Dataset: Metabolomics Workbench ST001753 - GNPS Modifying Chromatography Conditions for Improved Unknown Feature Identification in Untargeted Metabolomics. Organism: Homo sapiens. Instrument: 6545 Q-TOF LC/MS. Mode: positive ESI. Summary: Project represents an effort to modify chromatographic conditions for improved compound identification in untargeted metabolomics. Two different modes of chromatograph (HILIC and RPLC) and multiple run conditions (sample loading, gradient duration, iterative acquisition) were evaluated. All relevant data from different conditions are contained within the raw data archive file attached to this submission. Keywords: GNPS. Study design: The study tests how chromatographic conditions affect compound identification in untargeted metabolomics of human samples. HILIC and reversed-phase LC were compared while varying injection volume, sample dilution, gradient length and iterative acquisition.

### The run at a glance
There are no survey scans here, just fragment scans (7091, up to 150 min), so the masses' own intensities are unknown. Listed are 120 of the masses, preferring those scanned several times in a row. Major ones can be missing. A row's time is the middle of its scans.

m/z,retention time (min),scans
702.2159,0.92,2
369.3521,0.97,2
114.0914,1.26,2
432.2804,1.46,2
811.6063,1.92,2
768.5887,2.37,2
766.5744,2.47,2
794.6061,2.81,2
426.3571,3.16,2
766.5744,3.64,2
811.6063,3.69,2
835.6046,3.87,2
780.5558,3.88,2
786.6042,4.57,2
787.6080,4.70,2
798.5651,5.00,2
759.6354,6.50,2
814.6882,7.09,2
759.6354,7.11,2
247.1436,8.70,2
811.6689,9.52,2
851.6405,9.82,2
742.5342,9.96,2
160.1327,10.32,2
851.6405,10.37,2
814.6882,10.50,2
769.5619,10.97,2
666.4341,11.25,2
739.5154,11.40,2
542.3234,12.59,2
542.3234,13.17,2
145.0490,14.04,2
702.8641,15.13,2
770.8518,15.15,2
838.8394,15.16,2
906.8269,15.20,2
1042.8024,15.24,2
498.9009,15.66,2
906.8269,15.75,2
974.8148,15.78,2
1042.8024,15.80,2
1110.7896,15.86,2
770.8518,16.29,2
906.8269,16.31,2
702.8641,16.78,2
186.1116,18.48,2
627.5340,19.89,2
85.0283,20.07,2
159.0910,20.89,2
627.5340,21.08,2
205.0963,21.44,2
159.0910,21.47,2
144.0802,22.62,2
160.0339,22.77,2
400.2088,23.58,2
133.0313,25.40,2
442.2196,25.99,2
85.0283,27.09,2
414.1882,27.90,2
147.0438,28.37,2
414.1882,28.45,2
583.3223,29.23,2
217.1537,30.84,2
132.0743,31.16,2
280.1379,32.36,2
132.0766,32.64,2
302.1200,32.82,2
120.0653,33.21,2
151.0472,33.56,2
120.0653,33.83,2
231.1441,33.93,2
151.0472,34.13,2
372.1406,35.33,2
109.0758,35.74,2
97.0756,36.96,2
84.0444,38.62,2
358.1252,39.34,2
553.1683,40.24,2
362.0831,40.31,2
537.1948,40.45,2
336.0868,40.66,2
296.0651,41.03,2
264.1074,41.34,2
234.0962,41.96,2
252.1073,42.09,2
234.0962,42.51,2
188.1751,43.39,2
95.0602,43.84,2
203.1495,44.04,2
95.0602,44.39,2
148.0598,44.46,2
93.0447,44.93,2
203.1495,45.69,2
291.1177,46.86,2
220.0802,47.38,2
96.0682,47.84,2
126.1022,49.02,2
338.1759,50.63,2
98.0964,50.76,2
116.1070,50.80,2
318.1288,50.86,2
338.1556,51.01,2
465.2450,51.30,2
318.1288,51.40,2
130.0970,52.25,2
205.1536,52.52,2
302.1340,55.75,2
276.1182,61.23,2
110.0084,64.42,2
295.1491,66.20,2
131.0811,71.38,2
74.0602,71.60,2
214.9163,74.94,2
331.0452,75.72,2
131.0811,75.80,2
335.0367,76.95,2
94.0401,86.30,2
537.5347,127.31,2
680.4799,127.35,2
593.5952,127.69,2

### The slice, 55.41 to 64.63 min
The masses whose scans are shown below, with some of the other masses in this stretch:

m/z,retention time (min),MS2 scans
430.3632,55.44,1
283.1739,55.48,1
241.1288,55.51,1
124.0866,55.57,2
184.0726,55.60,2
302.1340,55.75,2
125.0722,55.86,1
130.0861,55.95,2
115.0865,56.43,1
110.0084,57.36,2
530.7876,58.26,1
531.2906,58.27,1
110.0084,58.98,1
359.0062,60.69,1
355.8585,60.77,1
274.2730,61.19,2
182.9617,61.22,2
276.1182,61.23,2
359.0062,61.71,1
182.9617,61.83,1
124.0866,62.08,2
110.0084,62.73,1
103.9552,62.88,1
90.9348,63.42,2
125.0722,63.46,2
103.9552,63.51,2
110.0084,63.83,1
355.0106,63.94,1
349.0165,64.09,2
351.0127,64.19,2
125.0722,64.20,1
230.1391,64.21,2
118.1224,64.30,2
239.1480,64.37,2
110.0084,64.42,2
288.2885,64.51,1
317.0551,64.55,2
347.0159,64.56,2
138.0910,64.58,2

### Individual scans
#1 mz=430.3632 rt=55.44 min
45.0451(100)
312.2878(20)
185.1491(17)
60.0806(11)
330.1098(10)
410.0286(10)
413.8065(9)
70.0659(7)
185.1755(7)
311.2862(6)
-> Fragments with one fitting formula: 70.0659 C4H8N+, 60.0806 C3H10N+. Formula candidates: C23H48N3O4+, score 0.09. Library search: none.

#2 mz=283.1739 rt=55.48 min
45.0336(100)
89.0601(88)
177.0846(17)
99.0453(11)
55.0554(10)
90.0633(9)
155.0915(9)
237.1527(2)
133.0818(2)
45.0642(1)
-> Best structure, with high confidence: Hexaethylene glycol, OCCOCCOCCOCCOCCOCCO (C12H26O7, [M+H]+). Confidence 0.94.
Ranked candidates for C12H26O7 [M+H]+: 94% Hexaethylene glycol, OCCOCCOCCOCCOCCOCCO; 6% other
Peak formulas, by exact mass: 89.0601 = C4H9O2+ (*CCOCCO); 55.0554 = C4H7+; 45.0336 = C2H5O+

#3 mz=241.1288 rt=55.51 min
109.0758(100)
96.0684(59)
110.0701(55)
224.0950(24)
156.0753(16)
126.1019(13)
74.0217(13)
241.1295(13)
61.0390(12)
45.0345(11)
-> Best structure, with high confidence: Anserine, Cn1cncc1CC(NC(=O)CCN)C(=O)O (C10H16N4O3, [M+H]+). Confidence 0.91.
Ranked candidates for C10H16N4O3 [M+H]+: 91% Anserine, Cn1cncc1CC(NC(=O)CCN)C(=O)O; 9% other
Peak formulas, by exact mass: 241.1295 = C10H17N4O3+ (precursor); 126.1019 = C6H12N3+ (loss of C4H5NO3); 110.0701 = C5H8N3+ histidine immonium; 109.0758 = C6H9N2+ (loss of C4H8N2O3); 45.0345 = C2H5O+ (loss of C8H12N4O2)

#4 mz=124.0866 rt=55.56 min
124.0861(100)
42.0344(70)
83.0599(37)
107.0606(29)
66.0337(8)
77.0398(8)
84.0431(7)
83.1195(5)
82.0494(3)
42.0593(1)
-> Ion formula C6H10N3+; adduct and structure open. Confidence 1.00.
Peak formulas, by exact mass: 124.0861 = C6H10N3+ (precursor); 107.0606 = C6H7N2+ (loss of NH3); 83.0599 = C4H7N2+ (loss of C2H3N); 66.0337 = C4H4N+ (loss of C2H6N2); 42.0344 = C2H4N+ (loss of C4H6N2)

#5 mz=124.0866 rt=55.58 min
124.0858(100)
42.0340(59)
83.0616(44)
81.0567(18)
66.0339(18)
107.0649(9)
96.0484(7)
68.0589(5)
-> Ion formula C6H10N3+; adduct and structure open. Confidence 1.00.
Peak formulas, by exact mass: 124.0858 = C6H10N3+ (precursor); 66.0339 = C4H4N+ (loss of C2H6N2); 42.0340 = C2H4N+ (loss of C4H6N2)

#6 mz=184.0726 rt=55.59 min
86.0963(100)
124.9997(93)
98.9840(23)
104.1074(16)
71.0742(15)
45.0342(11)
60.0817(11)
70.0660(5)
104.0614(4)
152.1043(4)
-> Ion formula C5H15NO4P+; adduct and structure open. Confidence 1.00.
Peak formulas, by exact mass: 124.9997 = C2H6O4P+ (loss of C3H9N); 104.1074 = C5H14NO+ (loss of HPO3); 98.9840 = H4O4P+ (loss of C5H11N); 86.0963 = C5H12N+ (loss of H3PO4); 70.0660 = C4H8N+; 60.0817 = C3H10N+ (loss of C2H5O4P); 45.0342 = C2H5O+ (loss of C3H10NO3P)

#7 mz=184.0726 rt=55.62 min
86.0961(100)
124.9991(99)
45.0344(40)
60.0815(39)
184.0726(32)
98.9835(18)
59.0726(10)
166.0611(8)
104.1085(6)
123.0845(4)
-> Ion formula C5H15NO4P+; adduct and structure open. Confidence 1.00.
Peak formulas, by exact mass: 184.0726 = C5H15NO4P+ (precursor); 124.9991 = C2H6O4P+ (loss of C3H9N); 98.9835 = H4O4P+ (loss of C5H11N); 86.0961 = C5H12N+ (loss of H3PO4); 60.0815 = C3H10N+ (loss of C2H5O4P); 45.0344 = C2H5O+ (loss of C3H10NO3P)

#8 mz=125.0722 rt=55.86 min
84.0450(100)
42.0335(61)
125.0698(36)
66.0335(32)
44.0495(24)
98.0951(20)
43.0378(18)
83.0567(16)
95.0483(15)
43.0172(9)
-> Ion formula C6H9N2O+; adduct and structure open. Confidence 0.92.
Peak formulas, by exact mass: 125.0698 = C6H9N2O+ (precursor); 84.0450 = C4H6NO+ (loss of C2H3N); 66.0335 = C4H4N+ (loss of C2H5NO); 44.0495 = C2H6N+ (loss of C4H3NO); 43.0172 = C2H3O+ (loss of C4H6N2); 42.0335 = C2H4N+ (loss of C4H5NO)

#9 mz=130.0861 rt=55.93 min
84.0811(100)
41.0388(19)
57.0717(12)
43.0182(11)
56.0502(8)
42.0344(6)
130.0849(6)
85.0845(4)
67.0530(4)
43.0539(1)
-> C6H12NO2+; most likely C6H11NO2 as [M+H]+. No structure assigned. Confidence 1.00. Class: Carboxylic acids and derivatives.
Ranked candidates for C6H11NO2 [M+H]+: 11% Pipecolic acid, O=C(O)C1CCCCN1; 9% cycloleucine, NC1(C(=O)O)CCCC1; 8% 4-Methyl-2-pyroolidine carboxylic acid, CC1CNC(C(=O)O)C1; 7% 5-methylpyrrolidine-2-carboxylic acid, CC1CCC(C(=O)O)N1; 4% 2-iminohexanoic acid, CCCCC(=N)C(=O)O; 61% other
Peak formulas, by exact mass: 130.0849 = C6H12NO2+ (precursor); 84.0811 = C5H10N+ (loss of CH2O2); 56.0502 = C3H6N+ (loss of C3H6O2); 43.0182 = C2H3O+ (loss of C4H9NO); 42.0344 = C2H4N+ (loss of C4H8O2); 41.0388 = C3H5+ (loss of C3H7NO2)

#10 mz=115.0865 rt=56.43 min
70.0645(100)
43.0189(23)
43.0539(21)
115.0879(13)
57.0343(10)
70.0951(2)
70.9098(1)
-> Ion formula C5H11N2O+; adduct and structure open. Confidence 1.00. Class: Carboxylic acids and derivatives.
Ranked candidates: 29% 3-aminopiperidin-2-one, NC1CCCNC1=O as [M+H]+; 16% Ornithine, NCCCC(N)C(=O)O as [M+H-H2O]+; 4% prolinamide, NC(=O)C1CCCN1 as [M+H]+; 51% other
Peak formulas, by exact mass: 115.0879 = C5H11N2O+ (precursor); 70.0645 = C4H8N+ (loss of CH3NO); 57.0343 = C3H5O+ (loss of C2H6N2); 43.0539 = C3H7+ (loss of C2H4N2O); 43.0189 = C2H3O+ (loss of C3H8N2)

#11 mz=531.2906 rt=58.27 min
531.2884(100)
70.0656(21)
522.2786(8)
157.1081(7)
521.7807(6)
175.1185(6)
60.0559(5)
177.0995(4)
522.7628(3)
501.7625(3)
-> Fragments with one fitting formula: 70.0656 C4H8N+. Often a marker: 70.0656 (proline immonium); isomers are possible. No formula scored well. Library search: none.

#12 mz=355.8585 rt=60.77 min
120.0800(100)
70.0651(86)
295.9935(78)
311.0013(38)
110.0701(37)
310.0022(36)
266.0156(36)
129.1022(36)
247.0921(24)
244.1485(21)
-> Fragments with one fitting formula: 70.0651 C4H8N+. Often a marker: 70.0651 (proline immonium); isomers are possible. No formula scored well. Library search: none.

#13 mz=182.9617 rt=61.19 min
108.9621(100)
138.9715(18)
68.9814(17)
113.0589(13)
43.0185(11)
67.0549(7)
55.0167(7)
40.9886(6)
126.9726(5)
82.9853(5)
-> Reads as inorganic or metal-containing ion. Confidence 0.80.

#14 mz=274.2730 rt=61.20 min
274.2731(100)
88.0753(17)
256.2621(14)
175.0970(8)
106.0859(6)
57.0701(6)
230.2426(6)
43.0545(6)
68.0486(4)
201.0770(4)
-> Tentatively Lauryldiethanolamine, CCCCCCCCCCCCN(CCO)CCO or a related isomer (C16H35NO2, [M+H]+). Confidence 0.60.
Ranked candidates: 39% Lauryldiethanolamine, CCCCCCCCCCCCN(CCO)CCO as [M+H]+; 31% Palmitic acid, CCCCCCCCCCCCCCCC(=O)O as [M+NH4]+; 30% other
Peak formulas, by exact mass: 274.2731 = C16H36NO2+ (precursor); 256.2621 = C16H34NO+ (loss of H2O); 106.0859 = C4H12NO2+ (loss of C12H24); 88.0753 = C4H10NO+ (loss of C12H26O); 68.0486 = C4H6N+; 57.0701 = C4H9+; 43.0545 = C3H7+

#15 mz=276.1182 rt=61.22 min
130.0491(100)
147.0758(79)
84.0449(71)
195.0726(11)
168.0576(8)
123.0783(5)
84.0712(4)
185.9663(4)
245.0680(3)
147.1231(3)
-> Ion formula C10H18N3O6+; adduct and structure open. Confidence 1.00. Class: Carboxylic acids and derivatives.
Peak formulas, by exact mass: 147.0758 = C5H11N2O3+ (loss of C5H7NO3); 130.0491 = C5H8NO3+ (loss of C5H10N2O3); 84.0449 = C4H6NO+ (loss of C6H12N2O5)

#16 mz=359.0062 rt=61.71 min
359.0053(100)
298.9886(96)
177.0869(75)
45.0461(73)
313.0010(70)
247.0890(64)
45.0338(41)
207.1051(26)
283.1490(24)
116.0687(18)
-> Losses from the precursor: CH2O2 to 313.0010. Fragments with one fitting formula: 45.0338 C2H5O+. No formula scored well. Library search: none.

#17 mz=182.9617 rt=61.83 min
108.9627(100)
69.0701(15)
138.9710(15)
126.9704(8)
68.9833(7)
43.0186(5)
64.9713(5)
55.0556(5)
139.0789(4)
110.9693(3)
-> Reads as inorganic or metal-containing ion. Confidence 0.80.

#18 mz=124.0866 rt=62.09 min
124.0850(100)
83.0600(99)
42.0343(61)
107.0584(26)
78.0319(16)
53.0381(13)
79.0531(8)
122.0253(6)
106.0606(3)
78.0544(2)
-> Formula candidates: C6H10N3+, score 0.92. Assuming C6H10N3+: fragments: 83.0600 C4H7N2+, 53.0381 C4H5+, 42.0343 C2H4N+. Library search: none.

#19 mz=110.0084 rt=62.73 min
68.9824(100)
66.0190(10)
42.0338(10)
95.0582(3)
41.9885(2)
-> Losses from the precursor: CO2 to 66.0190. No formula scored well. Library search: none.

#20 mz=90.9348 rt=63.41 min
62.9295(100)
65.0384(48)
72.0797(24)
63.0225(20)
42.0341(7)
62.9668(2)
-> No formula scored well. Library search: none.

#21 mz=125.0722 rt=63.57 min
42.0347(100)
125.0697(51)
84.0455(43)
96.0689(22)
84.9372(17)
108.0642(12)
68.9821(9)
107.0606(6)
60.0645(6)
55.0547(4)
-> Ion formula probably C6H9N2O+. Confidence 0.88.
Peak formulas, by exact mass: 125.0697 = C6H9N2O+ (precursor); 107.0606 = C6H7N2+ (loss of H2O); 84.0455 = C4H6NO+ (loss of C2H3N); 55.0547 = C4H7+ (loss of C2H2N2O); 42.0347 = C2H4N+ (loss of C4H5NO)

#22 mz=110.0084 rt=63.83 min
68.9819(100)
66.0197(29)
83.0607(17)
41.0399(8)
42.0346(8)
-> Losses from the precursor: CO2 to 66.0197. No formula scored well. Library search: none.

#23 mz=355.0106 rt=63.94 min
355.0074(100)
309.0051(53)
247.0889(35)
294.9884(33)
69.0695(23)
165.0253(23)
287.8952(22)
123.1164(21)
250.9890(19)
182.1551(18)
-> Losses from the precursor: CH2O2 to 309.0051, C2H4O2 to 294.9884. Fragments with one fitting formula: 123.1164 C9H15+, 69.0695 C5H9+. Formula candidates: C14H16BrN2O2S+, score 0.30. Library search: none.

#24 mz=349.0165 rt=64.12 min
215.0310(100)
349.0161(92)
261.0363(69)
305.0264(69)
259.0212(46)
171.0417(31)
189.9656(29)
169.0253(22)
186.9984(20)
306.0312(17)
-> Losses from the precursor: CO2 to 305.0264. No formula scored well. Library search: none.

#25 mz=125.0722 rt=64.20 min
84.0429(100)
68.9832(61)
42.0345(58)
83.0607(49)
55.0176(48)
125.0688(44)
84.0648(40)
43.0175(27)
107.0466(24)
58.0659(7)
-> Ion formula C6H9N2O+; adduct and structure open.

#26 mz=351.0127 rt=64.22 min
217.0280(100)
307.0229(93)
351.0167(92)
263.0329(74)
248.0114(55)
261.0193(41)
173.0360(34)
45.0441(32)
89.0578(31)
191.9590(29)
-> Losses from the precursor: CO2 to 307.0229. No formula scored well. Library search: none.

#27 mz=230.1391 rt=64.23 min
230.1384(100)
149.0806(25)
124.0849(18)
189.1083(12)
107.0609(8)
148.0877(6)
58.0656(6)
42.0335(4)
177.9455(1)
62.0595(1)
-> Ion formula C12H16N5+; adduct and structure open. This scan alone may not settle the call.

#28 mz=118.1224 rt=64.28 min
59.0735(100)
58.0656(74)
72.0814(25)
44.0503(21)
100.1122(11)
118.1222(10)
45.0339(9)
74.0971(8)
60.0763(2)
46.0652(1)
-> Likely N,N-Diethylethanolamine, CCN(CC)CCO (C6H15NO, [M+H]+). Confidence 0.80. Class: Organonitrogen compounds.
Ranked candidates for C6H15NO [M+H]+: 80% N,N-Diethylethanolamine, CCN(CC)CCO; 20% other
Peak formulas, by exact mass: 118.1222 = C6H16NO+ (precursor); 100.1122 = C6H14N+ (loss of H2O); 74.0971 = C4H12N+ (loss of C2H4O); 72.0814 = C4H10N+ (loss of C2H6O); 58.0656 = C3H8N+ (loss of C3H8O); 45.0339 = C2H5O+ (loss of C4H11N); 44.0503 = C2H6N+ (loss of C4H10O)

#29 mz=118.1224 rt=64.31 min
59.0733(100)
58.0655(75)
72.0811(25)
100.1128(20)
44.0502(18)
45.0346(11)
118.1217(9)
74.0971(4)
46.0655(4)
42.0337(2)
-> Likely N,N-Diethylethanolamine, CCN(CC)CCO (C6H15NO, [M+H]+). Confidence 0.80.
Ranked candidates for C6H15NO [M+H]+: 80% N,N-Diethylethanolamine, CCN(CC)CCO; 20% other
Peak formulas, by exact mass: 118.1217 = C6H16NO+ (precursor); 100.1128 = C6H14N+ (loss of H2O); 74.0971 = C4H12N+ (loss of C2H4O); 72.0811 = C4H10N+ (loss of C2H6O); 58.0655 = C3H8N+ (loss of C3H8O); 46.0655 = C2H8N+ (loss of C4H8O); 45.0346 = C2H5O+ (loss of C4H11N); 44.0502 = C2H6N+ (loss of C4H10O)

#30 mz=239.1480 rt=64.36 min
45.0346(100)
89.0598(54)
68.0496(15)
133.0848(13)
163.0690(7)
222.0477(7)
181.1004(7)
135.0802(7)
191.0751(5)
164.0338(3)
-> [M+H]+ of C10H22O6; best candidate, uncertain: pentaethylene glycol, OCCOCCOCCOCCOCCO. Confidence 0.64.
Ranked candidates for C10H22O6 [M+H]+: 64% pentaethylene glycol, OCCOCCOCCOCCOCCO; 36% other
Peak formulas, by exact mass: 135.0802 = C9H11O+; 133.0848 = C6H13O3+ (loss of C4H10O3); 89.0598 = C4H9O2+ (loss of C6H14O4); 45.0346 = C2H5O+ (loss of C8H18O5)

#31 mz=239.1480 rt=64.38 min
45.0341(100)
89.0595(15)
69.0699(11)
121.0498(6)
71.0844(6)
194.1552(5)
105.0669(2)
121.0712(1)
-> Likely pentaethylene glycol, OCCOCCOCCOCCOCCO (C10H22O6, [M+H]+). Confidence 0.76.
Ranked candidates for C10H22O6 [M+H]+: 76% pentaethylene glycol, OCCOCCOCCOCCOCCO; 24% other
Peak formulas, by exact mass: 121.0498 = C4H9O4+ (loss of C6H14O2); 89.0595 = C4H9O2+ (*CCOCCO); 71.0844 = C5H11+ (loss of C5H12O6); 69.0699 = C5H9+; 45.0341 = C2H5O+ (loss of C8H18O5)

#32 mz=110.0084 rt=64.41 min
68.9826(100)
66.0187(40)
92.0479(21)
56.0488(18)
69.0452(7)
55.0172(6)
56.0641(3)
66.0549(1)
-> Losses from the precursor: CO2 to 66.0187. No formula scored well. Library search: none.

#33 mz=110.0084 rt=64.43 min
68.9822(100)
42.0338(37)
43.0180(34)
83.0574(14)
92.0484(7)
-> Fragments with one fitting formula: 43.0180 C2H3O+. No formula scored well. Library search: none.

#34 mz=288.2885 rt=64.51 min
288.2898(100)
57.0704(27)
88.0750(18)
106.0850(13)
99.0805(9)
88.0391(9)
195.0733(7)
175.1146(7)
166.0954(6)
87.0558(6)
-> C17H38NO2+; most likely C17H37NO2 as [M+H]+. No structure assigned. Confidence 0.73.
Ranked candidates for C17H34O2 [M+NH4]+: 19% Methyl hexadecanoate, CCCCCCCCCCCCCCCC(=O)OC; 11% FA 17:0, CCCCCCCCCCCCCCCCC(=O)O; 70% other
Peak formulas, by exact mass: 288.2898 = C17H38NO2+ (precursor); 106.0850 = C4H12NO2+ (loss of C13H26); 99.0805 = C6H11O+; 88.0750 = C4H10NO+; 57.0704 = C4H9+

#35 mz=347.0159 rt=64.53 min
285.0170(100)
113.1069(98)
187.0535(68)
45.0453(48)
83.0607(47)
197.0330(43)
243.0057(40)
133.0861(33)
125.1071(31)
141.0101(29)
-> Fragments with one fitting formula: 125.1071 C7H13N2+, 113.1069 C6H13N2+, 83.0607 C4H7N2+. Formula candidates: C9H14N2NaO7P2+, score 0.08. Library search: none.

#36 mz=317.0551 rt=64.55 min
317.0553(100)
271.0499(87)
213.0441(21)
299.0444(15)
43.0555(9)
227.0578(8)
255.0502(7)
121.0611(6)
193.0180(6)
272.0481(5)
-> Losses from the precursor: H2O to 299.0444, CH2O2 to 271.0499. Fragments with one fitting formula: 43.0555 C3H7+. Formula candidates: C10H13N4O6S+, score 0.49. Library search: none.

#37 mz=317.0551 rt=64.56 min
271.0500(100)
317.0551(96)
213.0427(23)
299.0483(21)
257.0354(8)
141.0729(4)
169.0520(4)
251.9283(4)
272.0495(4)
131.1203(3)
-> Losses from the precursor: CH2O2 to 271.0500. Formula candidates: C15H10FN2O5+, score 0.68; C13H14N2NaO4S+, score 0.09. Top candidate: [M+H]+ of C15H9FN2O5. Assuming C15H10FN2O5+: peaks explained: 299.0483 C15H8FN2O4+, 271.0500 C14H8FN2O3+, 257.0354 C13H6FN2O3+. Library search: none.

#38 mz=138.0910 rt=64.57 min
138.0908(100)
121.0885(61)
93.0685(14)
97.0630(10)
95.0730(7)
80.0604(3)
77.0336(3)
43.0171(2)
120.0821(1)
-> C8H12NO+; most likely C8H11NO as [M+H]+. No structure assigned. Confidence 0.72.
Ranked candidates: 25% 2,4,6-Trimethylpyridine 1-oxide, Cc1cc(C)[n+]([O-])c(C)c1 as [M+H]+; 13% 1-hydroxy-2,4,5-trimethylpyridin-1-ium, Cc1cc(C)[n+](O)cc1C as [M]+; 9% 1-hydroxy-2,3,6-trimethylpyridin-1-ium, Cc1ccc(C)[n+](O)c1C as [M]+; 7% 1-hydroxy-2,3,4-trimethylpyridin-1-ium, Cc1cc[n+](O)c(C)c1C as [M]+; 4% 2,3,5-trimethyl-1-oxidopyridin-1-ium, Cc1cc(C)c(C)[n+]([O-])c1 as [M+H]+; 42% other
Peak formulas, by exact mass: 138.0908 = C8H12NO+ (precursor); 121.0885 = C8H11N+•

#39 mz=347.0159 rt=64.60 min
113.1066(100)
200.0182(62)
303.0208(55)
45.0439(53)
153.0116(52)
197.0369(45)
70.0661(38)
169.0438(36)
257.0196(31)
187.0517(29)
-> Fragments with one fitting formula: 113.1066 C6H13N2+, 70.0661 C4H8N+. Often a marker: 70.0661 (proline immonium); isomers are possible. No formula scored well. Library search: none.

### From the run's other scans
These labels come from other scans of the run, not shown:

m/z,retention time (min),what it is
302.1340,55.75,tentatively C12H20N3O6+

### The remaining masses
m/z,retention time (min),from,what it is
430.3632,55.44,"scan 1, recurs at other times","unassigned (perhaps background, or a peak's tail)"
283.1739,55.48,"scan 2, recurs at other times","Hexaethylene glycol, C12H26O7 [M+H]+, usually a lab contaminant (perhaps background, or a peak's tail)"
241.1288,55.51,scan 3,"Anserine, C10H16N4O3 [M+H]+"
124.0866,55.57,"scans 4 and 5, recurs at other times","C6H10N3+ (perhaps background, or a peak's tail)"
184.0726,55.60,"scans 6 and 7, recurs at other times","C5H15NO4P+ (perhaps background, or a peak's tail)"
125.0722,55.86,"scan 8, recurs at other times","C6H9N2O+ (perhaps background, or a peak's tail)"
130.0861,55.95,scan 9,probably C6H11NO2 [M+H]+
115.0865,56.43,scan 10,C5H11N2O+
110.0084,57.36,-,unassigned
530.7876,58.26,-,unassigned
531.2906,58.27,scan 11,unassigned
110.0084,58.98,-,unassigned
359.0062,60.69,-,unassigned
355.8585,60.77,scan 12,unassigned
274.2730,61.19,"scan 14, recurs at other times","tentatively Lauryldiethanolamine or an isomer, C16H35NO2 [M+H]+, usually a lab contaminant (perhaps background, or a peak's tail)"
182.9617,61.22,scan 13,probably an inorganic or metal-containing ion
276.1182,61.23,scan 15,C10H18N3O6+
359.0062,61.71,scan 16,unassigned
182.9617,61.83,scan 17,probably an inorganic or metal-containing ion
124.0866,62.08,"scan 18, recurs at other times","unassigned (perhaps background, or a peak's tail)"
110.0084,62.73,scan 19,unassigned
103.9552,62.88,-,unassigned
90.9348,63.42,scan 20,unassigned
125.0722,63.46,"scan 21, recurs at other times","tentatively C6H9N2O+ (perhaps background, or a peak's tail)"
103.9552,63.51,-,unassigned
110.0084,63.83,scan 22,unassigned
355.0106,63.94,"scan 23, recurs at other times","unassigned (perhaps background, or a peak's tail)"
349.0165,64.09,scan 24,unassigned
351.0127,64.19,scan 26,unassigned
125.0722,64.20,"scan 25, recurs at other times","probably C6H9N2O+ (perhaps background, or a peak's tail)"
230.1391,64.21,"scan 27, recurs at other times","probably C12H16N5+ (perhaps background, or a peak's tail)"
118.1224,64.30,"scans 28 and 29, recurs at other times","likely N,N-Diethylethanolamine, C6H15NO [M+H]+, usually a lab contaminant (perhaps background, or a peak's tail)"
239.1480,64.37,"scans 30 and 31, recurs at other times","likely pentaethylene glycol, C10H22O6 [M+H]+, usually a lab contaminant (perhaps background, or a peak's tail)"
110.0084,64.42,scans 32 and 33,unassigned
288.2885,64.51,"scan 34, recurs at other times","probably C17H37NO2 [M+H]+ (perhaps background, or a peak's tail)"
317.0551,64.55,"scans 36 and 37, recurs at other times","unassigned (perhaps background, or a peak's tail)"
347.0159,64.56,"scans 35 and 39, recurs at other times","unassigned (perhaps background, or a peak's tail)"
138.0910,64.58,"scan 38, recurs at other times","probably C8H11NO [M+H]+ (perhaps background, or a peak's tail)"